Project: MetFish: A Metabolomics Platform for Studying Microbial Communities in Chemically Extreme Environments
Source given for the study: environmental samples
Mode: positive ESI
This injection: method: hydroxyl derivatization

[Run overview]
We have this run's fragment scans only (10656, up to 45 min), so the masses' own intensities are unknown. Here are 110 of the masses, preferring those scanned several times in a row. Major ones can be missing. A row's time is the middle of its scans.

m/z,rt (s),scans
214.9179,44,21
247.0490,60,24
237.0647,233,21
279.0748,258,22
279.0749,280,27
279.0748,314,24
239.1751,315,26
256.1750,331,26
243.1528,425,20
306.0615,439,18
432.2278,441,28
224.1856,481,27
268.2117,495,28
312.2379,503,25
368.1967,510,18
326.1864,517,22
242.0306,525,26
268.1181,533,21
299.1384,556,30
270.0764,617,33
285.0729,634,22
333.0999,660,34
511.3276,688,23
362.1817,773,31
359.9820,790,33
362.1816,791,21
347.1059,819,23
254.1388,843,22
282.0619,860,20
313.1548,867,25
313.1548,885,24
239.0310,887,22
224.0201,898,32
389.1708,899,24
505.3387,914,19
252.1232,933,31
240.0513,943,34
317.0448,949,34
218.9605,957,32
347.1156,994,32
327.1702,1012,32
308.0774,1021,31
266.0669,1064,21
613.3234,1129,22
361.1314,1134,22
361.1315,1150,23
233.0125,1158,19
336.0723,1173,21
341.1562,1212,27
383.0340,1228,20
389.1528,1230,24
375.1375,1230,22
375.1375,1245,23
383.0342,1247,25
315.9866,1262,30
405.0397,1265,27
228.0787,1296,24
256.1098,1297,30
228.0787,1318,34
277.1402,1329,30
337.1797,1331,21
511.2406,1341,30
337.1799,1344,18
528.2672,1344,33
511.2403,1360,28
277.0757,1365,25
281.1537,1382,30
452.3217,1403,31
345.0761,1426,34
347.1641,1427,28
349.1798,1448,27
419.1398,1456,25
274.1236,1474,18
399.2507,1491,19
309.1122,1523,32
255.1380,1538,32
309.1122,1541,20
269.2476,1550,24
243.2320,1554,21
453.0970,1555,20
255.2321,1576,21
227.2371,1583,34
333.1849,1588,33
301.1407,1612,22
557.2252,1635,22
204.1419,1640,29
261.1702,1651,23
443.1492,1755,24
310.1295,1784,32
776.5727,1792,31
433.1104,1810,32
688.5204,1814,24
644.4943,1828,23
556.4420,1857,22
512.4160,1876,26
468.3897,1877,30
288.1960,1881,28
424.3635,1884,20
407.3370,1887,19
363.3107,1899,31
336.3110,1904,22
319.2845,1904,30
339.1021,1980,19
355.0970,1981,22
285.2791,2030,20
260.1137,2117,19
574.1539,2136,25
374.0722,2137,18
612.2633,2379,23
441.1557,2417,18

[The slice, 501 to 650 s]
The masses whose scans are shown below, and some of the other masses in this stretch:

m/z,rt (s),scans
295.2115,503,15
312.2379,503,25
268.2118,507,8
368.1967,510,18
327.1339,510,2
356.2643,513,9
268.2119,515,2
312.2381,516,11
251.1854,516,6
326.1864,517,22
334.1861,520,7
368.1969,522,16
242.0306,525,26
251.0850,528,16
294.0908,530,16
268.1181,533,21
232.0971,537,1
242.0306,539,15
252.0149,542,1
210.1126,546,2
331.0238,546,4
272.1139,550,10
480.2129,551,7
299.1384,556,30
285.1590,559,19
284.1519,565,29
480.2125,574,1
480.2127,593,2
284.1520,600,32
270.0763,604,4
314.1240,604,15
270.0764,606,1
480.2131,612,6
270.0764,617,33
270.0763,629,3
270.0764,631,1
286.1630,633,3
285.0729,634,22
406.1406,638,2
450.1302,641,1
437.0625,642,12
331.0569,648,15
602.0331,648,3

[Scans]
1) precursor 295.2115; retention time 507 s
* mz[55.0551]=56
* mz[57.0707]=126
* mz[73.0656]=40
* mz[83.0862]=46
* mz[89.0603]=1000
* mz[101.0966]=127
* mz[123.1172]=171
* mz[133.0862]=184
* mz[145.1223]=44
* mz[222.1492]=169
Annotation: [M+H]+ of C14H30O6; a weak lead is 2-[2-[2-[2-(2-butoxyethoxy)ethoxy]ethoxy]ethoxy]ethanol, CCCCOCCOCCOCCOCCOCCO or something close to it. (p = 0.51). Likely class: Organooxygen compounds.
Candidates for C14H30O6 [M+H]+, with the chance of each: 2-[2-[2-[2-(2-butoxyethoxy)ethoxy]ethoxy]ethoxy]ethanol, CCCCOCCOCCOCCOCCOCCO, p=0.43 | something else, p=0.57
Peak formulas, by exact mass: 55.0551: C4H7+ | 57.0707: C4H9+ | 73.0656: C4H9O+ | 83.0862: C6H11+ | 89.0603: C4H9O2+ | 101.0966: C6H13O+ | 123.1172: C9H15+ | 133.0862: C6H13O3+ | 145.1223: C8H17O2+

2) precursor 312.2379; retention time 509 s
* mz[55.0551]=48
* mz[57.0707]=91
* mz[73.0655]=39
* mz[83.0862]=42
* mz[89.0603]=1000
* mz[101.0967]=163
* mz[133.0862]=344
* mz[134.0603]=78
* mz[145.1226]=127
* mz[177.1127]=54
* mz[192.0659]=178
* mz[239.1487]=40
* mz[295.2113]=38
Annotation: Elutes with scan 1, and the two masses fit one molecule, C14H30O6, as [M+H]+ there and [M+NH4]+ here. [M+NH4]+ of C14H30O6, probably 2-[2-[2-[2-(2-butoxyethoxy)ethoxy]ethoxy]ethoxy]ethanol, CCCCOCCOCCOCCOCCOCCO. (p = 0.74). Likely class: Organooxygen compounds.
Candidates for C14H30O6 [M+NH4]+, with the chance of each: 2-[2-[2-[2-(2-butoxyethoxy)ethoxy]ethoxy]ethoxy]ethanol, CCCCOCCOCCOCCOCCOCCO, p=0.74 | something else, p=0.26
Peak formulas, by exact mass: 55.0551: C4H7+ | 57.0707: C4H9+ (piece *CCCC) | 83.0862: C6H11+ | 89.0603: C4H9O2+ (piece *CCOCCO) | 101.0967: C6H13O+ (piece *CCOCCCC) | 133.0862: C6H13O3+ (piece *CCOCCOCCO) | 145.1226: C8H17O2+ (piece *CCOCCOCCCC)

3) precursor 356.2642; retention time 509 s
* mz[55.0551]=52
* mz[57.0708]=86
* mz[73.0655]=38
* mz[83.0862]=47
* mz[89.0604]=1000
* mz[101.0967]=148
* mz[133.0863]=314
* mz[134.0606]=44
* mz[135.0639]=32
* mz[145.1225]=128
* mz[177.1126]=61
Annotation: [M+NH4]+ of C16H34O7; a weak lead is CCCCOCCOCCOCCOCCOCCOCCO or something close to it. (p = 0.53). Likely class: Organooxygen compounds.
Candidates for C16H34O7 [M+NH4]+, with the chance of each: CCCCOCCOCCOCCOCCOCCOCCO, p=0.40 | something else, p=0.60
Peak formulas, by exact mass: 55.0551: C4H7+ | 57.0708: C4H9+ | 83.0862: C6H11+ | 89.0604: C4H9O2+ | 101.0967: C6H13O+ | 133.0863: C6H13O3+ | 145.1225: C8H17O2+ | 177.1126: C8H17O4+

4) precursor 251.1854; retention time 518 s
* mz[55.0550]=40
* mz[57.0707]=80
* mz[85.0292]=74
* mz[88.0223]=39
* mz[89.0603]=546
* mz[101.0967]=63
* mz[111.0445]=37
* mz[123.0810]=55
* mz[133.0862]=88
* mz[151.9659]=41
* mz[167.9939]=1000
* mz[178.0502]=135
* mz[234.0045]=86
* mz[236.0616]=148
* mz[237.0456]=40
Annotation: Tentatively Tetraethyleneglycol monobutyl ether, CCCCOCCOCCOCCOCCO (C12H26O5, [M+H]+). Some main peaks are unassigned, so the spectrum may be mixed.

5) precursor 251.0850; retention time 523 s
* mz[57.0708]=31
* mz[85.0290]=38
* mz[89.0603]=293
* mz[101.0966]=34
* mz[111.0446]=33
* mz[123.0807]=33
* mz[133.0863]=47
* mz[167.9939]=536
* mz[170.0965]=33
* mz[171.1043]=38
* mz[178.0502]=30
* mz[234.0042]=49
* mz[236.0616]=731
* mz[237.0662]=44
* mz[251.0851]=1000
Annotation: [M+H]+ of C12H14N2O2S, probably Dansylamide, CN(C)c1cccc2c(S(N)(=O)=O)cccc12. (p = 0.85). Likely class: Naphthalenes.
Candidates for C12H14N2O2S [M+H]+, with the chance of each: Dansylamide, CN(C)c1cccc2c(S(N)(=O)=O)cccc12, p=0.85 | something else, p=0.15
Peak formulas, by exact mass: 57.0708: C4H9+ | 85.0290: C4H5O2+ | 111.0446: C6H7O2+ | 123.0807: C8H11O+ | 170.0965: C12H12N+ (piece *c1cccc2c(N(C)C)cccc12) | 236.0616: C11H12N2O2S+• | 251.0851: precursor

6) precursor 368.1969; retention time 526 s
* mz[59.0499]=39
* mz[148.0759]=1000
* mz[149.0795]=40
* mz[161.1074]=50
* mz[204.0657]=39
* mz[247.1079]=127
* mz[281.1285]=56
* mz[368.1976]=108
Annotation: The ion is C21H26N3O3+. (p = 0.91).
Peak formulas, by exact mass: 148.0759: C9H10NO+ | 161.1074: C10H13N2+ | 368.1976: precursor

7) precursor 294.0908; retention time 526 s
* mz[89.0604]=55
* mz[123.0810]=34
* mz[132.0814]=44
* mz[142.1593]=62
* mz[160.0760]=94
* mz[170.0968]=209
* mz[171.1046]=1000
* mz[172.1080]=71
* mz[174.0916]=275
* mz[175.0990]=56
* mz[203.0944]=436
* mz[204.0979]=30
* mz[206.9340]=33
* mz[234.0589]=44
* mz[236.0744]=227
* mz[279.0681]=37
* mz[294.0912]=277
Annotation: C13H16N3O3S+; most likely C13H15N3O3S as [M+H]+. No structure assigned. (p = 0.97). Likely class: Naphthalenes.
Candidates for C13H15N3O3S [M+H]+, with the chance of each: CN(C)c1cccc2c(S(=O)(=O)NNC=O)cccc12 (in silico), p=0.13 | something else, p=0.87
Peak formulas, by exact mass: 132.0814: C9H10N+ | 160.0760: C10H10NO+ | 170.0968: C12H12N+ | 171.1046: C12H13N+• | 174.0916: C11H12NO+ | 203.0944: C12H13NO2+• | 234.0589: C12H12NO2S+ | 236.0744: C12H14NO2S+ | 294.0912: precursor

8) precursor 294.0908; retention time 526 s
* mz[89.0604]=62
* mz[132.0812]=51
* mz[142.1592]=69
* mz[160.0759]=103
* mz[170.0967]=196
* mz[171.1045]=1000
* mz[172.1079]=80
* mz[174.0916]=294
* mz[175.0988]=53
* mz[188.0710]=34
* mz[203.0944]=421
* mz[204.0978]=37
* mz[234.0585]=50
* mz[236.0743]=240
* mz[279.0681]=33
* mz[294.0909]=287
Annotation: C13H16N3O3S+; most likely C13H15N3O3S as [M+H]+. No structure assigned. (p = 0.98). Likely class: Naphthalenes.
Candidates for C13H15N3O3S [M+H]+, with the chance of each: CN(C)c1cccc2c(S(=O)(=O)NNC=O)cccc12 (in silico), p=0.13 | something else, p=0.87
Peak formulas, by exact mass: 132.0812: C9H10N+ | 160.0759: C10H10NO+ | 170.0967: C12H12N+ | 171.1045: C12H13N+• | 174.0916: C11H12NO+ | 203.0944: C12H13NO2+• | 234.0585: C12H12NO2S+ | 236.0743: C12H14NO2S+ | 294.0909: precursor

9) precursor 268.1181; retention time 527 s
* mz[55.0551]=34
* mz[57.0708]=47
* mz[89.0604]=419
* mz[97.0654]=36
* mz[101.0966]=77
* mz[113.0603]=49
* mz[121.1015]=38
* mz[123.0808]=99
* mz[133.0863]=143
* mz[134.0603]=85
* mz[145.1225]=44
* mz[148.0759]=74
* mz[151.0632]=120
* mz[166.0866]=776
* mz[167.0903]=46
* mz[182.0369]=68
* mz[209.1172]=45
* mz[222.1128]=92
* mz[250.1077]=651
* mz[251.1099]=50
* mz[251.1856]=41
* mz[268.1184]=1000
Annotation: The ion is C13H18NO5+. (p = 0.99).
Peak formulas, by exact mass: 55.0551: C4H7+ | 57.0708: C4H9+ | 89.0604: C4H9O2+ | 97.0654: C6H9O+ | 101.0966: C6H13O+ | 113.0603: C6H9O2+ | 121.1015: C9H13+ | 123.0808: C8H11O+ | 133.0863: C6H13O3+ | 134.0603: C8H8NO+ | 148.0759: C9H10NO+ | 151.0632: C8H9NO2+• | 166.0866: C9H12NO2+ | 222.1128: C12H16NO3+ | 250.1077: C13H16NO4+ | 268.1184: precursor

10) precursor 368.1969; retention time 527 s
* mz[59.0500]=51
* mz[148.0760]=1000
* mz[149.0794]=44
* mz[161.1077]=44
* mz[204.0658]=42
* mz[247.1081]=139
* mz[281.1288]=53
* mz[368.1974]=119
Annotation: The ion is C21H26N3O3+. (p = 0.91).
Peak formulas, by exact mass: 59.0500: C3H7O+ | 148.0760: C9H10NO+ | 161.1077: C10H13N2+ | 204.0658: C11H10NO3+ | 247.1081: C13H15N2O3+ | 281.1288: C17H17N2O2+ | 368.1974: precursor

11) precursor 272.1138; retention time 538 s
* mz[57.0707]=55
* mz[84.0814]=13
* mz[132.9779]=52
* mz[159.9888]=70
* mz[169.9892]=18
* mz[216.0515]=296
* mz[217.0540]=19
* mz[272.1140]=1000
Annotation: Losses from the precursor: C4H8 to 216.0515. Small ions: 57.0707 C4H9+. Candidate ion formulas, none certain: C12H18NO6+, score 0.43.

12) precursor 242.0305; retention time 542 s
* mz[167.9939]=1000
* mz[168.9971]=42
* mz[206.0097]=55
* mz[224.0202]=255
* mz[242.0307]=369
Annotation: Tentatively 3-(1,3-benzothiazol-2-ylsulfanyl)propane-1,2-diol, OCC(O)CSc1nc2ccccc2s1 (C10H11NO2S2, [M+H]+). (p = 0.69). Likely class: Benzothiazoles.
Candidates for C10H11NO2S2 [M+H]+, with the chance of each: 3-(1,3-benzothiazol-2-ylsulfanyl)propane-1,2-diol, OCC(O)CSc1nc2ccccc2s1, p=0.69 | something else, p=0.31
Peak formulas, by exact mass: 167.9939: C7H6NS2+ | 206.0097: C10H8NS2+ | 224.0202: C10H10NOS2+ | 242.0307: precursor

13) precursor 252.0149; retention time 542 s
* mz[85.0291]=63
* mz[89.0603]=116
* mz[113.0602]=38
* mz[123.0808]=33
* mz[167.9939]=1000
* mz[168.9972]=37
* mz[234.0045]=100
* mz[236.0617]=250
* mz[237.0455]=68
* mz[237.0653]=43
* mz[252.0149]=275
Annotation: Ion formula probably C11H10NO2S2+. (p = 0.69). Likely class: Benzothiazoles.
Candidates for C11H9NO2S2 [M+H]+, with the chance of each: 4-(1,3-benzothiazol-2-ylsulfanyl)but-2-enoic acid, O=C(O)C=CCSc1nc2ccccc2s1, p=0.33 | S-(1,3-benzothiazol-2-yl) 3-oxobutanethioate, CC(=O)CC(=O)Sc1nc2ccccc2s1, p=0.06 | something else, p=0.61
Peak formulas, by exact mass: 85.0291: C4H5O2+ | 167.9939: C7H6NS2+ | 234.0045: C11H8NOS2+ | 252.0149: precursor

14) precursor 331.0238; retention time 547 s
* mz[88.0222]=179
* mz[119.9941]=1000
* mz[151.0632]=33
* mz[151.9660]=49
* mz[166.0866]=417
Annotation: C12H15N2O3S3+; most likely C12H14N2O3S3 as [M+H]+. No structure assigned. (p = 0.71).
Peak formulas, by exact mass: 88.0222: C3H6NS+ | 119.9941: C3H6NS2+ | 166.0866: C9H12NO2+

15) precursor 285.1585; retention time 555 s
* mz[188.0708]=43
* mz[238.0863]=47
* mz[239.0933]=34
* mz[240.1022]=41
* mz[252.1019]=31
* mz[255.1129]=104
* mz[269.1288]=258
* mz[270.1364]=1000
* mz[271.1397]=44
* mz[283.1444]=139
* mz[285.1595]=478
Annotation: Ion formula probably C17H21N2O2+. A better scan would help confirm this.

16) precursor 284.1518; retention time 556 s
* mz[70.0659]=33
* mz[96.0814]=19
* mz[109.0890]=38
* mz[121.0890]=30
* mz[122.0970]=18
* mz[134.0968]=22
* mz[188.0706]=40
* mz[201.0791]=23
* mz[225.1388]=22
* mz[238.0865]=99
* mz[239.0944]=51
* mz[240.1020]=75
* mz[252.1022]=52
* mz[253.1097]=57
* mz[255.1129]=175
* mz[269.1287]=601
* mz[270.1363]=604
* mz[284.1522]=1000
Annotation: Ion formula probably C15H18N5O+. (p = 0.64).
Peak formulas, by exact mass: 70.0659: C4H8N+ | 238.0865: C13H10N4O+• | 239.0944: C13H11N4O+ | 240.1020: C13H12N4O+• | 253.1097: C14H13N4O+ | 255.1129: C13H13N5O+• | 269.1287: C14H15N5O+• | 270.1363: C14H16N5O+ | 284.1522: precursor

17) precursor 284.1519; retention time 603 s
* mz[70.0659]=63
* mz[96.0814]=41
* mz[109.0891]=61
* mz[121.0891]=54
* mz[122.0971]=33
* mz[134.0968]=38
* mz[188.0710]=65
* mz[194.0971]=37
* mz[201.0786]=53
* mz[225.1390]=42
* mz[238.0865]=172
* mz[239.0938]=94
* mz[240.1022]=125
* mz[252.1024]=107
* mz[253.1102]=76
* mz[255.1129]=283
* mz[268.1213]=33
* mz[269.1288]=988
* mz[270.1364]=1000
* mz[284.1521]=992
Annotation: Ion formula probably C15H18N5O+. (p = 0.64).
Peak formulas, by exact mass: 70.0659: C4H8N+ | 96.0814: C6H10N+ | 201.0786: C10H9N4O+ | 238.0865: C13H10N4O+• | 239.0938: C13H11N4O+ | 240.1022: C13H12N4O+• | 252.1024: C14H12N4O+• | 253.1102: C14H13N4O+ | 255.1129: C13H13N5O+• | 269.1288: C14H15N5O+• | 270.1364: C14H16N5O+ | 284.1521: precursor

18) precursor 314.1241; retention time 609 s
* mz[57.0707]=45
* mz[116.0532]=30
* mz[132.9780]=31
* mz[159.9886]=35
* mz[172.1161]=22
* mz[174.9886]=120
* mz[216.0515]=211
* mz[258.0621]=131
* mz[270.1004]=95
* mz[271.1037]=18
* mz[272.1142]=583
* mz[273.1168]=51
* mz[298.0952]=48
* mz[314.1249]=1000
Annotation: Losses from the precursor: C2H2O to 272.1142, C4H8 to 258.0621. Candidate ion formulas, none certain: C14H20NO7+, score 0.64. Assuming C14H20NO7+: peaks explained: 272.1142 C12H18NO6+, 258.0621 C10H12NO7+, 216.0515 C8H10NO6+, 174.9886 C5H3O7+, 159.9886 C4H2NO6+, 132.9780 C3HO6+, 57.0707 C4H9+.

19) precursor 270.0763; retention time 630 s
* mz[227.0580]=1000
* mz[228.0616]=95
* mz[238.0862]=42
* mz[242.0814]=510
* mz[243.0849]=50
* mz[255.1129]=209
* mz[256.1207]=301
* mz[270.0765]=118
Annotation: C15H12NO4+; most likely C15H11NO4 as [M+H]+. No structure assigned.

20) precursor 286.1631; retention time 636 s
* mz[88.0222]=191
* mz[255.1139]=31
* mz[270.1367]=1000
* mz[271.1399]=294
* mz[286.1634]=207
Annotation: C17H21N2O2+; most likely C17H20N2O2 as [M+H]+. No structure assigned. What was isolated is the M+1 isotope of that ion. (p = 0.71)

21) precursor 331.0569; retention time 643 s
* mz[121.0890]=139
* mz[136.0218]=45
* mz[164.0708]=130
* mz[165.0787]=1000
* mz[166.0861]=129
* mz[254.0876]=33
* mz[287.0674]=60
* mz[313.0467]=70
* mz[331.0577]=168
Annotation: Ion formula probably C16H15N2O2S2+. (p = 0.51).
Peak formulas, by exact mass: 121.0890: C8H11N+• | 136.0218: C7H6NS+ | 164.0708: C9H10NO2+ | 165.0787: C9H11NO2+• | 331.0577: precursor

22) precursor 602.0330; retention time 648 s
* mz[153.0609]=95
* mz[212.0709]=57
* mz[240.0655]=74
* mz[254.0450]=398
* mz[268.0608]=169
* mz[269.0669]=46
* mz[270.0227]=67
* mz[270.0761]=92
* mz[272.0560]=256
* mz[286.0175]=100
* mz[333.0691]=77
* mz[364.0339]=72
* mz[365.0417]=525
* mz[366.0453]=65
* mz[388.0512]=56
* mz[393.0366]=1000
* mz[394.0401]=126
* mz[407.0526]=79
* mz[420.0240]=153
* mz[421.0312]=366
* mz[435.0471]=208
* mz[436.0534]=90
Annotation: Candidate ion formulas, none certain: C15H24NO20S2+, score 0.84. Assuming C15H24NO20S2+: assigned ions: 421.0312 C11H17O15S+, 420.0240 C14H14NO12S+, 407.0526 C11H19O14S+, 393.0366 C10H17O14S+, 365.0417 C9H17O13S+, 364.0339 C12H14NO10S+, 286.0175 C14H8NO4S+, 272.0560 C14H10NO5+, 270.0227 C14H8NO3S+, 268.0608 C15H10NO4+, 212.0709 C13H10NO2+.

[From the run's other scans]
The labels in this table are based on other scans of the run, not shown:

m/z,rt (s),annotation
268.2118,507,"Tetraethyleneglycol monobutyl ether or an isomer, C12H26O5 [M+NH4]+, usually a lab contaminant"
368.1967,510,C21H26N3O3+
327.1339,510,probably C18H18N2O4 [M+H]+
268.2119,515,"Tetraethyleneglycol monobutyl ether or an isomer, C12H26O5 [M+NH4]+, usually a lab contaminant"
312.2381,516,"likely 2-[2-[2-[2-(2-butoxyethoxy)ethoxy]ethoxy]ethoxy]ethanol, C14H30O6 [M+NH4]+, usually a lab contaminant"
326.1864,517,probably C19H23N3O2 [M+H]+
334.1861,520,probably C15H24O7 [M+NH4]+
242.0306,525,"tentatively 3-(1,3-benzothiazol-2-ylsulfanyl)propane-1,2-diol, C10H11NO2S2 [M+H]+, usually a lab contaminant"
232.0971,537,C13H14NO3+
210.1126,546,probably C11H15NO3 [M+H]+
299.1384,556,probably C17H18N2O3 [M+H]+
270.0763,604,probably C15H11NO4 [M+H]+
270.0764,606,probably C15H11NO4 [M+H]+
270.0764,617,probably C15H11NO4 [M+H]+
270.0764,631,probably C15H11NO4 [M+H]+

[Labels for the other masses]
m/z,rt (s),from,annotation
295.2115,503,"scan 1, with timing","probably [M+H]+ of the molecule that gives 312.2379 (C14H30O6), usually a lab contaminant"
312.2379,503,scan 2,"likely 2-[2-[2-[2-(2-butoxyethoxy)ethoxy]ethoxy]ethoxy]ethanol, C14H30O6 [M+NH4]+, usually a lab contaminant"
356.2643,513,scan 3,"tentatively CCCCOCCOCCOCCOCCOCCOCCO or an isomer, C16H34O7 [M+NH4]+, usually a lab contaminant"
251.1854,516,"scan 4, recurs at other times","tentatively Tetraethyleneglycol monobutyl ether, C12H26O5 [M+H]+ (the spectrum may be mixed), usually a lab contaminant (perhaps background, or a peak's tail)"
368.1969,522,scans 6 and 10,C21H26N3O3+
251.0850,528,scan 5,"likely Dansylamide, C12H14N2O2S [M+H]+"
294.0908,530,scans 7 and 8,probably C13H15N3O3S [M+H]+
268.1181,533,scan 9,C13H18NO5+
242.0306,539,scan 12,"tentatively 3-(1,3-benzothiazol-2-ylsulfanyl)propane-1,2-diol, C10H11NO2S2 [M+H]+, usually a lab contaminant"
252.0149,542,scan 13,tentatively C11H10NO2S2+
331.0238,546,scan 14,probably C12H14N2O3S3 [M+H]+
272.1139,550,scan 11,unassigned
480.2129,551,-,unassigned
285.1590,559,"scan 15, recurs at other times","tentatively C17H21N2O2+ (perhaps background, or a peak's tail)"
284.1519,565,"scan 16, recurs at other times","tentatively C15H18N5O+ (perhaps background, or a peak's tail)"
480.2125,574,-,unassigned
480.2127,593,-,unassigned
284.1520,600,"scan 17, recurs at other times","tentatively C15H18N5O+ (perhaps background, or a peak's tail)"
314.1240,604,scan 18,unassigned
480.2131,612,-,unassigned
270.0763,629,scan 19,probably C15H11NO4 [M+H]+
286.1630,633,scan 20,perhaps an isotope peak of C17H21N2O2+
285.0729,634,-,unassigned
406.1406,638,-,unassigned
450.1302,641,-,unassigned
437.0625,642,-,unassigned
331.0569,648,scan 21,tentatively C16H15N2O2S2+
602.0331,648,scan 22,unassigned

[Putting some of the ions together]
- At 503 s, 2 masses probably come from one molecule, likely 2-[2-[2-[2-(2-butoxyethoxy)ethoxy]ethoxy]ethoxy]ethanol (C14H30O6), usually a lab contaminant: 312.2379 [M+NH4]+ and 295.2115 [M+H]+.